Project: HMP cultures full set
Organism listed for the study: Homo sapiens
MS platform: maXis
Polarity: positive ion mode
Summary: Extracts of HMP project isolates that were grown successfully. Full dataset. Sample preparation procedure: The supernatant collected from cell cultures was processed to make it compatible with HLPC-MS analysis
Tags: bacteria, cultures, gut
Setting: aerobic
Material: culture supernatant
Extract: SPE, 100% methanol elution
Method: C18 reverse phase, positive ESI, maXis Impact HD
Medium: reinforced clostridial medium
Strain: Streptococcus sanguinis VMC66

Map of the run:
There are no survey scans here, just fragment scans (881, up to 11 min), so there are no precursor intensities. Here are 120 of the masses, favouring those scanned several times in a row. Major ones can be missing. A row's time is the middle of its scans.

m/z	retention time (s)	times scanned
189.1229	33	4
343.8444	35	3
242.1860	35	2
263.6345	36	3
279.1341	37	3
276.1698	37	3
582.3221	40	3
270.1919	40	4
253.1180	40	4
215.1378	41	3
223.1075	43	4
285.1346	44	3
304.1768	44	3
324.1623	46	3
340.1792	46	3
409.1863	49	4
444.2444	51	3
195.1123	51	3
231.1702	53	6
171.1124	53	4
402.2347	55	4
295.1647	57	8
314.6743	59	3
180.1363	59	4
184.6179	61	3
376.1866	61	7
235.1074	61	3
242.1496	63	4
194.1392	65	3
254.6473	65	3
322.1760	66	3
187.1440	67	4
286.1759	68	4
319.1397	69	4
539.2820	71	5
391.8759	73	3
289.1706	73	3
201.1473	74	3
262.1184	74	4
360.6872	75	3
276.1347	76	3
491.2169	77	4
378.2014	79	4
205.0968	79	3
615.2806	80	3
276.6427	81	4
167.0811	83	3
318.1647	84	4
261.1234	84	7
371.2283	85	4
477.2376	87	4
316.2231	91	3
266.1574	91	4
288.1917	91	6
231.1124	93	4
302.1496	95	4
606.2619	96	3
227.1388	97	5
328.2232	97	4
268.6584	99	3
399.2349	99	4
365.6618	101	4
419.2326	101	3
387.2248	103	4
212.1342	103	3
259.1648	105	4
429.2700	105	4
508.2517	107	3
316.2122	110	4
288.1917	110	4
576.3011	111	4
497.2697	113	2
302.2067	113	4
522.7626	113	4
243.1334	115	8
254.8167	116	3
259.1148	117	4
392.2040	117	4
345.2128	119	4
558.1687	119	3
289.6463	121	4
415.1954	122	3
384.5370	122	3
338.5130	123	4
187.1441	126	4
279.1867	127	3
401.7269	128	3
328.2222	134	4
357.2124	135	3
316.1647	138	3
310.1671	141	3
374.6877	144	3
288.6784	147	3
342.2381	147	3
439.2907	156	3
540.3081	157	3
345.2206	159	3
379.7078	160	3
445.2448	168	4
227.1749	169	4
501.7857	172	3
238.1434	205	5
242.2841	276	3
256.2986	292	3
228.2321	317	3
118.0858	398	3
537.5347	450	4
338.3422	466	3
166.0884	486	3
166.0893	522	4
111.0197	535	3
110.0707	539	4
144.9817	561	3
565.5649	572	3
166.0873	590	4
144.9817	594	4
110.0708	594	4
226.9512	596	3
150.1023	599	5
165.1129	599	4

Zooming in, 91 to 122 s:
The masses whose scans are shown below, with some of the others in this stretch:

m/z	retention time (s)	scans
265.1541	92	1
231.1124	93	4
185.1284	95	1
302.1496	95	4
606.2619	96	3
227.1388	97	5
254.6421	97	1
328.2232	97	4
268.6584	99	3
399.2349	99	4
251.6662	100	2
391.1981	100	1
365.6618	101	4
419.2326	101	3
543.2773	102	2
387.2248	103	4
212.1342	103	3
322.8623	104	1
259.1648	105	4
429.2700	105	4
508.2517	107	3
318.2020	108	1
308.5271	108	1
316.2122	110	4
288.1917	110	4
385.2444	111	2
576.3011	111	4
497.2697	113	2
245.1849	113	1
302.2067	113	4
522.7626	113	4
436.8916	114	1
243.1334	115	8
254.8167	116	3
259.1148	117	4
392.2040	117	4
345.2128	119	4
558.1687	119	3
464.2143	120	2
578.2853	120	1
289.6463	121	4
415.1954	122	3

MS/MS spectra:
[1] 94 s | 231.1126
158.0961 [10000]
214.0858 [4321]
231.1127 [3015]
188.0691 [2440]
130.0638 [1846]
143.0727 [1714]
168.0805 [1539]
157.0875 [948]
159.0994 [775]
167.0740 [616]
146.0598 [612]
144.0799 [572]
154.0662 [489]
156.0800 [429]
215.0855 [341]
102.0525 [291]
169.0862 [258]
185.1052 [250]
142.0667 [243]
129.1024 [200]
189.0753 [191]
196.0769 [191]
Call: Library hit: Tetrahydroharman-3-carboxylic acid; C13H14N2O2; [M+H]+; CC1NC(C(=O)O)Cc2c1[nH]c1ccccc21.
Fragment ions: 130.0638 = C9H8N+ indolylmethyl (quinolinium); 143.0727 = C10H9N+•; 144.0799 = C10H10N+; 146.0598 = C9H8NO+; 156.0800 = C11H10N+; 158.0961 = C11H12N+; 168.0805 = C12H10N+; 188.0691 = C11H10NO2+; 214.0858 = C13H12NO2+; 231.1127 = C13H15N2O2+ precursor

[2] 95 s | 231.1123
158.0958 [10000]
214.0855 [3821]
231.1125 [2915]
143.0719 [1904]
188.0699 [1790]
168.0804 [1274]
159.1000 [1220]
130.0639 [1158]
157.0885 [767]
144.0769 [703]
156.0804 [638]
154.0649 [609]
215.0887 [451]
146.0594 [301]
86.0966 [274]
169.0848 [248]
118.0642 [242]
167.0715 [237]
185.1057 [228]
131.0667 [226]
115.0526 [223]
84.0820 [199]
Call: C13H14N2O2, seen as [M+H]+. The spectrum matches Tetrahydroharman-3-carboxylic acid, CC1NC(C(=O)O)Cc2c1[nH]c1ccccc21 (MSI level 2). Class: Alkaloids and derivatives > Harmala alkaloids.
Fragment ions: 118.0642 = C8H8N+; 130.0639 = C9H8N+ indolylmethyl (quinolinium); 143.0719 = C10H9N+•; 146.0594 = C9H8NO+; 154.0649 = C11H8N+; 156.0804 = C11H10N+; 158.0958 = C11H12N+; 168.0804 = C12H10N+; 185.1057 = C12H13N2+; 188.0699 = C11H10NO2+; 214.0855 = C13H12NO2+; 231.1125 = C13H15N2O2+ precursor

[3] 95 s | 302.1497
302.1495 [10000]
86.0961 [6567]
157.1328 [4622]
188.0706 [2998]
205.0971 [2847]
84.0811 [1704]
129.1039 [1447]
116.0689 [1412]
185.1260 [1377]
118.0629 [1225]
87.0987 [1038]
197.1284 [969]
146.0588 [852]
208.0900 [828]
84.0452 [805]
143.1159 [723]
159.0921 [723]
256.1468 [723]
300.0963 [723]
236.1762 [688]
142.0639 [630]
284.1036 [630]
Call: Ion C16H20N3O3+, likely [M+H]+ of C16H19N3O3; structure open. Confidence 0.91. Likely class: Carboxylic acids and derivatives.
Candidates for C16H19N3O3 [M+H]+, with the chance of each: prolyltryptophan, O=C(O)C(Cc1c[nH]c2ccccc12)NC(=O)C1CCCN1 (0.47); trp-pro, NC(Cc1c[nH]c2ccccc12)C(=O)N1CCCC1C(=O)O (0.06); not listed (0.47)
Fragment ions: 84.0452 = C4H6NO+; 84.0811 = C5H10N+; 86.0961 = C5H12N+; 142.0639 = C10H8N+; 146.0588 = C9H8NO+; 159.0921 = C10H11N2+; 188.0706 = C11H10NO2+; 197.1284 = C10H17N2O2+; 205.0971 = C11H13N2O2+; 302.1495 = C16H20N3O3+ precursor

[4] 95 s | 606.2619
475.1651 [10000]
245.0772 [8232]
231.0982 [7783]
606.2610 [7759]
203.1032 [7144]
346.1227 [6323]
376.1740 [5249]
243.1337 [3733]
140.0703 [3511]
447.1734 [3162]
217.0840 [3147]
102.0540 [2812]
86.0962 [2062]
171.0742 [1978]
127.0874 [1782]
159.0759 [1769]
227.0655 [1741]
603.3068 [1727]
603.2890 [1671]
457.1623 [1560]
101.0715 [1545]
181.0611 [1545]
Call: Ion C24H40N5O13+, likely [M+H]+ of C24H39N5O13; structure open. Confidence 0.93.
Candidates for C24H39N5O13 [M+H]+, with the chance of each: CCC(C)C(NC(=O)C(CCC(=O)O)NC(=O)C(CC(=O)O)NC(=O)C(CCC(=O)O)NC(=O)C(N)C(C)O)C(=O)O (in silico) (0.06); CC(C)CC(NC(=O)C(CCC(=O)O)NC(=O)C(CC(=O)O)NC(=O)C(CCC(=O)O)NC(=O)C(N)C(C)O)C(=O)O (in silico) (0.04); not listed (0.90)
Fragment ions: 86.0962 = C5H12N+; 101.0715 = C4H9N2O+; 102.0540 = C4H8NO2+; 127.0874 = C6H11N2O+; 140.0703 = C7H10NO2+; 159.0759 = C6H11N2O3+; 171.0742 = C5H9N5O2+•; 181.0611 = C8H9N2O3+; 203.1032 = C8H15N2O4+; 227.0655 = C9H11N2O5+; 231.0982 = C9H15N2O5+; 243.1337 = C11H19N2O4+; 245.0772 = C9H13N2O6+; 346.1227 = C13H20N3O8+; 376.1740 = C20H26NO6+; 475.1651 = C18H27N4O11+; 606.2610 = C24H40N5O13+ precursor

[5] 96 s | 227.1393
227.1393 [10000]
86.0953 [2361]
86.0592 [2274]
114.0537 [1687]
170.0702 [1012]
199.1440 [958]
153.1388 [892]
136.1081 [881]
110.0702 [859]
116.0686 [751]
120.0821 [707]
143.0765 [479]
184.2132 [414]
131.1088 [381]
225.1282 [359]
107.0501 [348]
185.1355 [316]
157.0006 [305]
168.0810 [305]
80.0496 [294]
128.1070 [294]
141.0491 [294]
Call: Ion formula C11H19N2O3+; adduct and structure open. Confidence 0.98. Likely class: Carboxylic acids and derivatives.
Candidates for C11H18N2O3 [M+H]+, with the chance of each: cyclo(L-Leu-L-4-Hyp), CC(C)CC1NC(=O)C2CC(O)CN2C1=O (0.14); CCC(C)C1NC(=O)C2CC(O)CN2C1=O (0.11); not listed (0.75)
Fragment ions: 80.0496 = C5H6N+; 86.0592 = C4H8NO+; 86.0953 = C5H12N+; 107.0501 = C7H7O+; 114.0537 = C5H8NO2+; 128.1070 = C7H14NO+; 153.1388 = C9H17N2+; 199.1440 = C10H19N2O2+; 227.1393 = C11H19N2O3+ precursor

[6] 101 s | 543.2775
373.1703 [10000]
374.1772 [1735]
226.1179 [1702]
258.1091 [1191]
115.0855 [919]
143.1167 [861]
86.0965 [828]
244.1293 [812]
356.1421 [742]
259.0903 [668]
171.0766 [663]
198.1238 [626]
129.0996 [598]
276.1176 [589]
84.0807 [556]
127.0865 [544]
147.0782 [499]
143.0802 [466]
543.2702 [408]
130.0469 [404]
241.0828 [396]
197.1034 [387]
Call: Ion C23H39N6O9+, likely [M+H]+ of C23H38N6O9; structure open. Confidence 0.95.
Candidates for C23H38N6O9 [M+H]+, with the chance of each: CCC(C)C(NC(=O)CN)C(=O)N1CCCC1C(=O)NC(CCC(N)=O)C(=O)NC(CCC(=O)O)C(=O)O (in silico) (0.12); CC(C)CC(NC(=O)CN)C(=O)N1CCCC1C(=O)NC(CCC(N)=O)C(=O)NC(CCC(=O)O)C(=O)O (in silico) (0.09); not listed (0.79)
Fragment ions: 84.0807 = C5H10N+; 86.0965 = C5H12N+; 115.0855 = C5H11N2O+; 127.0865 = C6H11N2O+; 143.0802 = C6H11N2O2+; 143.1167 = C7H15N2O+; 171.0766 = C7H11N2O3+; 198.1238 = C9H16N3O2+; 226.1179 = C10H16N3O3+; 244.1293 = C10H18N3O4+; 276.1176 = C10H18N3O6+; 373.1703 = C15H25N4O7+; 374.1772 = C17H28NO8+; 543.2702 = C23H39N6O9+ precursor

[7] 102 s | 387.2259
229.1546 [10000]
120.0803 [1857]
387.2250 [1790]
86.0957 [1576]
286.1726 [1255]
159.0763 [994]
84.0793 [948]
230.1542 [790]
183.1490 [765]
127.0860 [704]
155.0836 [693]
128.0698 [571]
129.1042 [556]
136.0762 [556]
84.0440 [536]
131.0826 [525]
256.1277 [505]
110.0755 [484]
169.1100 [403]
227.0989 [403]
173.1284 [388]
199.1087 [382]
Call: Ion C17H31N4O6+, likely [M+H]+ of C17H30N4O6; structure open. Confidence 0.94.
Candidates for C17H30N4O6 [M+H]+, with the chance of each: CCC(C)C(NC(=O)C1CCCN1C(=O)CNC(=O)C(N)C(C)O)C(=O)O (in silico) (0.07); CC(C)CC(NC(=O)C1CCCN1C(=O)CNC(=O)C(N)C(C)O)C(=O)O (in silico) (0.06); not listed (0.87)
Fragment ions: 84.0440 = C4H6NO+; 86.0957 = C5H12N+; 127.0860 = C6H11N2O+; 128.0698 = C6H10NO2+; 136.0762 = C8H10NO+; 159.0763 = C6H11N2O3+; 183.1490 = C10H19N2O+; 227.0989 = C5H15N4O6+; 229.1546 = C11H21N2O3+; 230.1542 = C15H20NO+; 256.1277 = C11H18N3O4+; 387.2250 = C17H31N4O6+ precursor

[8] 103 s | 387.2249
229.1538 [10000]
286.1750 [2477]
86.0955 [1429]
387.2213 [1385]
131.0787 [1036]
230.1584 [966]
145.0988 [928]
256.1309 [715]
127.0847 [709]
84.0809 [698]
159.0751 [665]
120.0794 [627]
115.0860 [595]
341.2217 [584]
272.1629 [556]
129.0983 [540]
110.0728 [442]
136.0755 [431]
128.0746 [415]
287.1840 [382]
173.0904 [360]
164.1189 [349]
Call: Ion C17H31N4O6+, likely [M+H]+ of C17H30N4O6; structure open. Confidence 0.95. Likely class: Polypeptides.
Candidates for C17H30N4O6 [M+H]+, with the chance of each: CCC(C)C(NC(=O)C1CCCN1C(=O)CNC(=O)C(N)C(C)O)C(=O)O (in silico) (0.07); CC(C)CC(NC(=O)C1CCCN1C(=O)CNC(=O)C(N)C(C)O)C(=O)O (in silico) (0.06); not listed (0.87)
Fragment ions: 84.0809 = C5H10N+; 86.0955 = C5H12N+; 115.0860 = C5H11N2O+; 136.0755 = C8H10NO+; 159.0751 = C6H11N2O3+; 229.1538 = C11H21N2O3+; 286.1750 = C13H24N3O4+; 387.2213 = C17H31N4O6+ precursor

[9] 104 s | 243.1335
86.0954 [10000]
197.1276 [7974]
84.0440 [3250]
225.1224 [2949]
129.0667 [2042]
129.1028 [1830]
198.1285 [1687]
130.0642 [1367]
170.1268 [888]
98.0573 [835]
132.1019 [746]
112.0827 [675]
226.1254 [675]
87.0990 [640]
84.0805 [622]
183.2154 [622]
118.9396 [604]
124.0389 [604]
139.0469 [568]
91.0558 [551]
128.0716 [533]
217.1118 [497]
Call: Ion C11H19N2O4+, likely [M+H]+ of C11H18N2O4; structure open. Confidence 0.79.
Candidates for C11H18N2O4 [M+H]+, with the chance of each: 3-(5-butan-2-yl-3,6-dioxopiperazin-2-yl)propanoic acid, CCC(C)C1NC(=O)C(CCC(=O)O)NC1=O (0.07); PyroglutamylIsoleucine, CCC(C)C(NC(=O)C1CCC(=O)N1)C(=O)O (0.06); Pyroglutamylleucine, CC(C)CC(NC(=O)C1CCC(=O)N1)C(=O)O (0.05); not listed (0.82)
Fragment ions: 84.0440 = C4H6NO+; 84.0805 = C5H10N+; 86.0954 = C5H12N+; 124.0389 = C6H6NO2+; 129.0667 = C5H9N2O2+; 130.0642 = C9H8N+; 132.1019 = C6H14NO2+; 197.1276 = C10H17N2O2+; 225.1224 = C11H17N2O3+

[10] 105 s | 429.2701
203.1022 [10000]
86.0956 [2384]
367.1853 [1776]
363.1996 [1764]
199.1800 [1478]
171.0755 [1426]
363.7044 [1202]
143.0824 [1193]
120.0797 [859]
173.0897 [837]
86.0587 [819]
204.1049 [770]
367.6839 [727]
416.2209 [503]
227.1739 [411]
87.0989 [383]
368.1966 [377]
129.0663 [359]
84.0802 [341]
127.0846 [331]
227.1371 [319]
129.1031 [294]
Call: Ion C20H37N4O6+, likely [M+H]+ of C20H36N4O6; structure open. Confidence 0.95.
Fragment ions: 86.0956 = C5H12N+; 171.0755 = C7H11N2O3+; 199.1800 = C11H23N2O+; 203.1022 = C8H15N2O4+; 227.1739 = C12H23N2O2+; 363.1996 = C18H27N4O4+

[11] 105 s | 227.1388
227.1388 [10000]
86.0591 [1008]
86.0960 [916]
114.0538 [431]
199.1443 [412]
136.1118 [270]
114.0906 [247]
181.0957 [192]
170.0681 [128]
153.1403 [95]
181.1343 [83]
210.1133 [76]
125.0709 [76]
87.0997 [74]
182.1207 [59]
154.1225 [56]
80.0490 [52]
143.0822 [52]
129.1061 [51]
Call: Level 2: cyclo(L-Leu-L-4-Hyp) | C11H18N2O3 | [M+H]+ | CC(C)CC1NC(=O)C2CC(O)CN2C1=O Isomers are not excluded. (Carboxylic acids and derivatives).
Fragment ions: 80.0490 = C5H6N+; 86.0591 = C4H8NO+; 86.0960 = C5H12N+; 114.0538 = C5H8NO2+; 114.0906 = C6H12NO+; 136.1118 = C9H14N+; 143.0822 = C6H11N2O2+; 154.1225 = C9H16NO+; 170.0681 = C7H10N2O3+•; 181.1343 = C10H17N2O+; 199.1443 = C10H19N2O2+; 210.1133 = C11H16NO3+; 227.1388 = C11H19N2O3+ precursor

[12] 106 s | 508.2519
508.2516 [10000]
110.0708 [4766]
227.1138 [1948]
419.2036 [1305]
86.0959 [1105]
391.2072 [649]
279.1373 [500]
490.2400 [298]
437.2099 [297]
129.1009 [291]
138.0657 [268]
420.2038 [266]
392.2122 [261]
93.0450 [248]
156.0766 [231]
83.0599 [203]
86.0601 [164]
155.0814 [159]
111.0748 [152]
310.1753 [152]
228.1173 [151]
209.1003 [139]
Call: Ion C22H34N7O7+, likely [M+H]+ of C22H33N7O7; structure open. Confidence 0.92. Likely class: Polypeptides.
Candidates for C22H33N7O7 [M+H]+, with the chance of each: CCC(C)C(NC(=O)CNC(=O)C1CCC(=O)N1)C(=O)NC(Cc1cnc[nH]1)C(=O)NC(C)C(=O)O (in silico) (0.21); not listed (0.79)
Fragment ions: 83.0599 = C4H7N2+; 86.0959 = C5H12N+; 93.0450 = C5H5N2+; 110.0708 = C5H8N3+; 138.0657 = C6H8N3O+; 156.0766 = C6H10N3O2+; 227.1138 = C9H15N4O3+; 391.2072 = C18H27N6O4+; 419.2036 = C19H27N6O5+; 437.2099 = C19H29N6O6+; 490.2400 = C22H32N7O6+; 508.2516 = C22H34N7O7+ precursor

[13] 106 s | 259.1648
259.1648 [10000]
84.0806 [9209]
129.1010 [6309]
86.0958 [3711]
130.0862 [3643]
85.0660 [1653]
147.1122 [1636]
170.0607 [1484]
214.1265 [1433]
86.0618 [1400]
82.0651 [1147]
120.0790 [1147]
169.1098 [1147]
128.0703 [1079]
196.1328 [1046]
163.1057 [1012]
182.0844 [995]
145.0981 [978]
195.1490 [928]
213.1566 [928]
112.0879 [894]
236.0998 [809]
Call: Ion C12H23N2O4+, likely [M+H]+ of C12H22N2O4; structure open. Confidence 0.92.
Candidates for C12H22N2O4 [M+H]+, with the chance of each: CC(=O)CCCC(=O)NC(CCCCN)C(=O)O (in silico) (0.13); 2-amino-6-(5-oxohexanoylamino)hexanoic acid, CC(=O)CCCC(=O)NCCCCC(N)C(=O)O (0.07); not listed (0.80)
Fragment ions: 82.0651 = C5H8N+; 84.0806 = C5H10N+; 86.0958 = C5H12N+; 128.0703 = C6H10NO2+; 130.0862 = C6H12NO2+; 147.1122 = C6H15N2O2+; 195.1490 = C11H19N2O+; 196.1328 = C11H18NO2+; 259.1648 = C12H23N2O4+ precursor

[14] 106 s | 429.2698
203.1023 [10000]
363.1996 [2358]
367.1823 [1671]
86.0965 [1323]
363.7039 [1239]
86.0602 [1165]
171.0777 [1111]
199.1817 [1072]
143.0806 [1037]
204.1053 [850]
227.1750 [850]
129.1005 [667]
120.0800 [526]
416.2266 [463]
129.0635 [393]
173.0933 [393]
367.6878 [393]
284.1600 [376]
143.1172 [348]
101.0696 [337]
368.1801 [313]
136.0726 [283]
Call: Ion C20H37N4O6+, likely [M+H]+ of C20H36N4O6; structure open. Confidence 0.95.
Fragment ions: 86.0602 = C4H8NO+; 86.0965 = C5H12N+; 143.0806 = C6H11N2O2+; 171.0777 = C10H9N3+•; 203.1023 = C8H15N2O4+; 227.1750 = C12H23N2O2+; 363.1996 = C18H27N4O4+

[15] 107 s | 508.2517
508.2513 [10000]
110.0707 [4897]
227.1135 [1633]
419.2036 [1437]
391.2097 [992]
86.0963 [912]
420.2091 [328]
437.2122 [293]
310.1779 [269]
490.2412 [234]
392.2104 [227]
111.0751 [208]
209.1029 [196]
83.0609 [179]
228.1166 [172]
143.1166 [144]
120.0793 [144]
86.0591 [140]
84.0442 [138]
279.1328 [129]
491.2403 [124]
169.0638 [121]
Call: Ion C22H34N7O7+, likely [M+H]+ of C22H33N7O7; structure open. Confidence 0.92. Likely class: Polypeptides.
Candidates for C22H33N7O7 [M+H]+, with the chance of each: CCC(C)C(NC(=O)CNC(=O)C1CCC(=O)N1)C(=O)NC(Cc1cnc[nH]1)C(=O)NC(C)C(=O)O (in silico) (0.21); not listed (0.79)
Fragment ions: 86.0963 = C5H12N+; 110.0707 = C5H8N3+; 391.2097 = C18H27N6O4+; 419.2036 = C19H27N6O5+; 437.2122 = C19H29N6O6+; 490.2412 = C22H32N7O6+; 508.2513 = C22H34N7O7+ precursor

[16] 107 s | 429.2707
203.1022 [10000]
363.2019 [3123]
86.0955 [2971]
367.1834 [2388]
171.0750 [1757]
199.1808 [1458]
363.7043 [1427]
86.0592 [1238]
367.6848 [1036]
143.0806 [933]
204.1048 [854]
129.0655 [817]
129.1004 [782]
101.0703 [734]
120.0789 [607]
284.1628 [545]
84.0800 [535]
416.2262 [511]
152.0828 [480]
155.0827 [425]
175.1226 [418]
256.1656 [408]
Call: Ion C20H37N4O6+, likely [M+H]+ of C20H36N4O6; structure open. Confidence 0.95.
Fragment ions: 84.0800 = C5H10N+; 86.0592 = C4H8NO+; 86.0955 = C5H12N+; 101.0703 = C4H9N2O+; 129.0655 = C5H9N2O2+; 143.0806 = C6H11N2O2+; 171.0750 = C7H11N2O3+; 175.1226 = C11H15N2+; 199.1808 = C11H23N2O+; 203.1022 = C8H15N2O4+; 256.1656 = C12H22N3O3+; 284.1628 = C18H22NO2+; 363.2019 = C18H27N4O4+

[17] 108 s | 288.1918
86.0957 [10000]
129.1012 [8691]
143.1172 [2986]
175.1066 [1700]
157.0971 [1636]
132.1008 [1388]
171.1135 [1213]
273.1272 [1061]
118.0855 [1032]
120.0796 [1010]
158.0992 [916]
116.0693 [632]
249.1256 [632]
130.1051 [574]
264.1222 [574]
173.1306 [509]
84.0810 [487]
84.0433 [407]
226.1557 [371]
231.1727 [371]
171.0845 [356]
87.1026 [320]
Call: Ion C13H26N3O4+, likely [M+H]+ of C13H25N3O4; structure open. Confidence 0.96.
Candidates for C13H25N3O4 [M+H]+, with the chance of each: Gly-Val-Leu, CC(C)CC(NC(=O)C(NC(=O)CN)C(C)C)C(=O)O (0.10); Gly-Leu-Val, CC(C)CC(NC(=O)CN)C(=O)NC(C(=O)O)C(C)C (0.08); Leu-Gly-Val, CC(C)CC(N)C(=O)NCC(=O)NC(C(=O)O)C(C)C (0.07); Gly-Ile-Val, CCC(C)C(NC(=O)CN)C(=O)NC(C(=O)O)C(C)C (0.06); Gly-Val-Ile, CCC(C)C(NC(=O)C(NC(=O)CN)C(C)C)C(=O)O (0.05); not listed (0.64)
Fragment ions: 84.0433 = C4H6NO+; 84.0810 = C5H10N+; 86.0957 = C5H12N+; 116.0693 = C5H10NO2+; 118.0855 = C5H12NO2+; 132.1008 = C6H14NO2+; 143.1172 = C7H15N2O+; 157.0971 = C7H13N2O2+; 171.1135 = C8H15N2O2+; 175.1066 = C7H15N2O3+

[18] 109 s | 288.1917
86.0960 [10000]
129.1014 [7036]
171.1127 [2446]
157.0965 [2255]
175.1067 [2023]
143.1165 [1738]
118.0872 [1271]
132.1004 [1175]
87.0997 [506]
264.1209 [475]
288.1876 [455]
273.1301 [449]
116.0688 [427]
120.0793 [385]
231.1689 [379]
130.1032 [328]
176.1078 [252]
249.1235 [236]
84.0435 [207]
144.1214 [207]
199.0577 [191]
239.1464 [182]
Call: Ion C13H26N3O4+, likely [M+H]+ of C13H25N3O4; structure open. Confidence 0.98.
Candidates for C13H25N3O4 [M+H]+, with the chance of each: Gly-Val-Leu, CC(C)CC(NC(=O)C(NC(=O)CN)C(C)C)C(=O)O (0.10); Gly-Leu-Val, CC(C)CC(NC(=O)CN)C(=O)NC(C(=O)O)C(C)C (0.08); Leu-Gly-Val, CC(C)CC(N)C(=O)NCC(=O)NC(C(=O)O)C(C)C (0.07); Gly-Ile-Val, CCC(C)C(NC(=O)CN)C(=O)NC(C(=O)O)C(C)C (0.06); Gly-Val-Ile, CCC(C)C(NC(=O)C(NC(=O)CN)C(C)C)C(=O)O (0.05); not listed (0.64)
Fragment ions: 86.0960 = C5H12N+; 118.0872 = C5H12NO2+; 132.1004 = C6H14NO2+; 143.1165 = C7H15N2O+; 157.0965 = C7H13N2O2+; 171.1127 = C8H15N2O2+; 175.1067 = C7H15N2O3+; 288.1876 = C13H26N3O4+ precursor

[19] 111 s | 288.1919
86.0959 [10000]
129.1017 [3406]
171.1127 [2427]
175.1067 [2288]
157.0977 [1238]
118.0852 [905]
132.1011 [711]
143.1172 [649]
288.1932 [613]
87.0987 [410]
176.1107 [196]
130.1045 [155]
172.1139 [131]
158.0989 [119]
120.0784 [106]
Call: Ion C13H26N3O4+, likely [M+H]+ of C13H25N3O4; structure open. Confidence 1.00.
Candidates for C13H25N3O4 [M+H]+, with the chance of each: Gly-Val-Leu, CC(C)CC(NC(=O)C(NC(=O)CN)C(C)C)C(=O)O (0.10); Gly-Leu-Val, CC(C)CC(NC(=O)CN)C(=O)NC(C(=O)O)C(C)C (0.08); Leu-Gly-Val, CC(C)CC(N)C(=O)NCC(=O)NC(C(=O)O)C(C)C (0.07); Gly-Ile-Val, CCC(C)C(NC(=O)CN)C(=O)NC(C(=O)O)C(C)C (0.06); Gly-Val-Ile, CCC(C)C(NC(=O)C(NC(=O)CN)C(C)C)C(=O)O (0.05); not listed (0.64)
Fragment ions: 86.0959 = C5H12N+; 118.0852 = C5H12NO2+; 132.1011 = C6H14NO2+; 143.1172 = C7H15N2O+; 157.0977 = C7H13N2O2+; 171.1127 = C8H15N2O2+; 175.1067 = C7H15N2O3+; 288.1932 = C13H26N3O4+ precursor

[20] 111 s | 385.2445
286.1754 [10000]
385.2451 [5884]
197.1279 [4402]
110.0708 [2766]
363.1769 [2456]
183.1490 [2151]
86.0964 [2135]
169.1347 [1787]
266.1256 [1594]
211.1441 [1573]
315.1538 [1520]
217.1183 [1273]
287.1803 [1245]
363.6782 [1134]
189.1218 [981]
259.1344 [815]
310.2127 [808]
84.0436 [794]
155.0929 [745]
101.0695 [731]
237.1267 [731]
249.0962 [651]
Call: Ion C18H33N4O5+, likely [M+H]+ of C18H32N4O5; structure open. Confidence 0.97. Likely class: Polypeptides.
Candidates for C18H32N4O5 [M+H]+, with the chance of each: CC(C)CC(NC(=O)C1CCCN1C(=O)C(N)C(C)C)C(=O)NCC(=O)O (in silico) (0.15); CCC(C)C(NC(=O)C1CCCN1C(=O)C(N)C(C)C)C(=O)NCC(=O)O (in silico) (0.04); not listed (0.81)
Fragment ions: 84.0436 = C4H6NO+; 86.0964 = C5H12N+; 101.0695 = C4H9N2O+; 110.0708 = C5H8N3+; 155.0929 = C6H11N4O+; 183.1490 = C10H19N2O+; 189.1218 = C8H17N2O3+; 197.1279 = C10H17N2O2+; 211.1441 = C11H19N2O2+; 217.1183 = C9H17N2O4+; 266.1256 = C13H18N2O4+•; 286.1754 = C13H24N3O4+; 310.2127 = C16H28N3O3+; 385.2451 = C18H33N4O5+ precursor

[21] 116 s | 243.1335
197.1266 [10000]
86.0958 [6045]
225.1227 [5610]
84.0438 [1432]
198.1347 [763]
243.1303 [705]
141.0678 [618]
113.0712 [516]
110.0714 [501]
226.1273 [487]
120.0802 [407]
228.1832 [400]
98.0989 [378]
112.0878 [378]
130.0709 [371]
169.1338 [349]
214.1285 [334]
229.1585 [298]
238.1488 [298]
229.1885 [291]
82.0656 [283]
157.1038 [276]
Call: Ion C11H19N2O4+, likely [M+H]+ of C11H18N2O4; structure open. Confidence 0.80.
Candidates for C11H18N2O4 [M+H]+, with the chance of each: 3-(5-butan-2-yl-3,6-dioxopiperazin-2-yl)propanoic acid, CCC(C)C1NC(=O)C(CCC(=O)O)NC1=O (0.07); PyroglutamylIsoleucine, CCC(C)C(NC(=O)C1CCC(=O)N1)C(=O)O (0.06); Pyroglutamylleucine, CC(C)CC(NC(=O)C1CCC(=O)N1)C(=O)O (0.05); not listed (0.82)
Fragment ions: 84.0438 = C4H6NO+; 86.0958 = C5H12N+; 113.0712 = C5H9N2O+; 197.1266 = C10H17N2O2+; 225.1227 = C11H17N2O3+; 243.1303 = C11H19N2O4+ precursor

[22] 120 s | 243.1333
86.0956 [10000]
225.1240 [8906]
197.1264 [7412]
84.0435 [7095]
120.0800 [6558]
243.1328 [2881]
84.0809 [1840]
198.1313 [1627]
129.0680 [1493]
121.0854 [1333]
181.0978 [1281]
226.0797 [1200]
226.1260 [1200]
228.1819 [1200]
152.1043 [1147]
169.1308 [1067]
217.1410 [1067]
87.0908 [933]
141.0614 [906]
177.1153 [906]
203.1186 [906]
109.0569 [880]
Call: Ion C11H19N2O4+, likely [M+H]+ of C11H18N2O4; structure open. Confidence 0.92.
Candidates for C11H18N2O4 [M+H]+, with the chance of each: CC(C)CC1NC(=O)C(CCC(=O)O)NC1=O (0.38); Pyroglutamylleucine, CC(C)CC(NC(=O)C1CCC(=O)N1)C(=O)O (0.06); 3-(5-butan-2-yl-3,6-dioxopiperazin-2-yl)propanoic acid, CCC(C)C1NC(=O)C(CCC(=O)O)NC1=O (0.06); not listed (0.50)
Fragment ions: 84.0435 = C4H6NO+; 84.0809 = C5H10N+; 86.0956 = C5H12N+; 87.0908 = C4H11N2+; 181.0978 = C9H13N2O2+; 197.1264 = C10H17N2O2+; 225.1240 = C11H17N2O3+; 243.1328 = C11H19N2O4+ precursor

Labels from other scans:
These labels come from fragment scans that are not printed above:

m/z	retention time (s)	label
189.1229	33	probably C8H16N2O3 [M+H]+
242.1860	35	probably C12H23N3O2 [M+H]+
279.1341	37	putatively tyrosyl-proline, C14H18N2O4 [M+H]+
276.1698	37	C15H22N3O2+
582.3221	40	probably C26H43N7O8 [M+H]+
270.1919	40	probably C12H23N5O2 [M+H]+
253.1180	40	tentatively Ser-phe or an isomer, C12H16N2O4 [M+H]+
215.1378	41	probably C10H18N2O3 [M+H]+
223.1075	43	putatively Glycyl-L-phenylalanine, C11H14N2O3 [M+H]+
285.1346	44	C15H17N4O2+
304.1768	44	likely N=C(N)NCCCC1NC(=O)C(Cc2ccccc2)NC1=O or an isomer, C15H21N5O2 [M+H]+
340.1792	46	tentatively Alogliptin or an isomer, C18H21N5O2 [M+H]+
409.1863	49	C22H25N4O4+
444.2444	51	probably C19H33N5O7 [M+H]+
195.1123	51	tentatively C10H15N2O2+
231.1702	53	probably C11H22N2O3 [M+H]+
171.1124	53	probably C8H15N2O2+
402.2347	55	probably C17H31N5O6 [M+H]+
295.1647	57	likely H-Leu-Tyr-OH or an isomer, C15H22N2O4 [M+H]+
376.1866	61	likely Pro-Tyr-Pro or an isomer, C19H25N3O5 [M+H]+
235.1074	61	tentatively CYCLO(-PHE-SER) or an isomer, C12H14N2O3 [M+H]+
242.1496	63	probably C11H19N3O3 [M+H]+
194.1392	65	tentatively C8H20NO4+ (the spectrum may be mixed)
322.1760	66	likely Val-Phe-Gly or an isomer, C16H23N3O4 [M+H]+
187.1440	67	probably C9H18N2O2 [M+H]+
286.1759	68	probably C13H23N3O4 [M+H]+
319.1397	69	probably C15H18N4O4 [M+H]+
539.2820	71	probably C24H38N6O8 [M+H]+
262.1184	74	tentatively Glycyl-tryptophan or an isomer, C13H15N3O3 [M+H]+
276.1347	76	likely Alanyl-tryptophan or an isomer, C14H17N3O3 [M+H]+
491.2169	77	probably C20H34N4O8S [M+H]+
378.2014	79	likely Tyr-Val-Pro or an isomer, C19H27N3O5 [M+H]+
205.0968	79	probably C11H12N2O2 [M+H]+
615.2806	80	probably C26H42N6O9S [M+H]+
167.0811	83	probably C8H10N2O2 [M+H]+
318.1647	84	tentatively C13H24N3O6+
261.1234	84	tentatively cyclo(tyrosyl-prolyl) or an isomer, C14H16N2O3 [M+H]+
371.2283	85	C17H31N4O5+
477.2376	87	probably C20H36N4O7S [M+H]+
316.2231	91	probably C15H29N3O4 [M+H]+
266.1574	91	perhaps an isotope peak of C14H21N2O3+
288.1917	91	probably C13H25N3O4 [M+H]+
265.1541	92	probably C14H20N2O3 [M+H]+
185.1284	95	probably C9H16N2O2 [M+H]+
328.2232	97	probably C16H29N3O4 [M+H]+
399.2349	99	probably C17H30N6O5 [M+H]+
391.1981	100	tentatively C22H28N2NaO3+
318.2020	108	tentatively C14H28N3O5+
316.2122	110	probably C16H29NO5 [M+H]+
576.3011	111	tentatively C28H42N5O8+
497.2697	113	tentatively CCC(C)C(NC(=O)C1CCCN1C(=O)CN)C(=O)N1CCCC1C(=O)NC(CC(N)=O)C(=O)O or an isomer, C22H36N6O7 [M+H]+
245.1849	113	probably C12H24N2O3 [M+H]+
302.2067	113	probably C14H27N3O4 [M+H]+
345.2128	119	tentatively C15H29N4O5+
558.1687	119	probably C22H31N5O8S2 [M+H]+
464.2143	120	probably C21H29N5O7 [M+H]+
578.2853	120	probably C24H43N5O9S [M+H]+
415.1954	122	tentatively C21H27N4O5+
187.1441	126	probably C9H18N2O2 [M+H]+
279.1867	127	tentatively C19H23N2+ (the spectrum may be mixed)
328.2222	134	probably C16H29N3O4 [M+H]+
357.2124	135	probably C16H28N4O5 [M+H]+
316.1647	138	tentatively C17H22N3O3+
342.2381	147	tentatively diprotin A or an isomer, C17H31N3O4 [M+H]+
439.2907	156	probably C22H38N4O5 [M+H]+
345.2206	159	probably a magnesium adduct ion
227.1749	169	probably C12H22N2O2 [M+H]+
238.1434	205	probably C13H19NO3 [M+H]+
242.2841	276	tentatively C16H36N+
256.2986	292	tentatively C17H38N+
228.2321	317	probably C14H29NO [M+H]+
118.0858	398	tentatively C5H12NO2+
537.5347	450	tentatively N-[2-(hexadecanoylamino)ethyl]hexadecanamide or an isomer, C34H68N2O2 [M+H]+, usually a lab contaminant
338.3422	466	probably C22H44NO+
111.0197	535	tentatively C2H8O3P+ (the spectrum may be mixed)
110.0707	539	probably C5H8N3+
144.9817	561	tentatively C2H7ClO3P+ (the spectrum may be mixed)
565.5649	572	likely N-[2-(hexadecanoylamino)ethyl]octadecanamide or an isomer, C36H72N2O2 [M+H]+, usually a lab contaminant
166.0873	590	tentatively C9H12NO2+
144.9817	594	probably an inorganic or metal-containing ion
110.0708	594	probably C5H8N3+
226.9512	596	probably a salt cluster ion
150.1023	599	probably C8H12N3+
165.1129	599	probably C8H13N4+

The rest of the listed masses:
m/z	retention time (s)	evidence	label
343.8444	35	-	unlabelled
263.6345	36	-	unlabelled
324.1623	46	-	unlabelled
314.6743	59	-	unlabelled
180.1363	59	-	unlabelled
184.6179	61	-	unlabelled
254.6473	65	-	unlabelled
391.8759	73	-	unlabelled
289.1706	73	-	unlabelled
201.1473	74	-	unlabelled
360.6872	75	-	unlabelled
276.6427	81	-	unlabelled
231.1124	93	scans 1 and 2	putatively Tetrahydroharman-3-carboxylic acid, C13H14N2O2 [M+H]+
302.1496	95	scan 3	probably C16H19N3O3 [M+H]+
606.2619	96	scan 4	probably C24H39N5O13 [M+H]+
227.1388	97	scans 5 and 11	putatively cyclo(L-Leu-L-4-Hyp) or an isomer, C11H18N2O3 [M+H]+
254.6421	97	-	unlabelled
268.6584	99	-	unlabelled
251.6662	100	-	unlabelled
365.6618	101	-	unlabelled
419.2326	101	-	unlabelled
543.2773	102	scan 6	probably C23H38N6O9 [M+H]+
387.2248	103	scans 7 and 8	probably C17H30N4O6 [M+H]+
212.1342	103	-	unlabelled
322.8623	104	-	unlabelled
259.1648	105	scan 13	probably C12H22N2O4 [M+H]+
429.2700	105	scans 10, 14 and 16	probably C20H36N4O6 [M+H]+
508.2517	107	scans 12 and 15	probably C22H33N7O7 [M+H]+
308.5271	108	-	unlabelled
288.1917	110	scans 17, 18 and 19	probably C13H25N3O4 [M+H]+
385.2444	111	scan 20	probably C18H32N4O5 [M+H]+
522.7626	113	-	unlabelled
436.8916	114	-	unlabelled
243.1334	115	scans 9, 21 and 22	probably C11H18N2O4 [M+H]+
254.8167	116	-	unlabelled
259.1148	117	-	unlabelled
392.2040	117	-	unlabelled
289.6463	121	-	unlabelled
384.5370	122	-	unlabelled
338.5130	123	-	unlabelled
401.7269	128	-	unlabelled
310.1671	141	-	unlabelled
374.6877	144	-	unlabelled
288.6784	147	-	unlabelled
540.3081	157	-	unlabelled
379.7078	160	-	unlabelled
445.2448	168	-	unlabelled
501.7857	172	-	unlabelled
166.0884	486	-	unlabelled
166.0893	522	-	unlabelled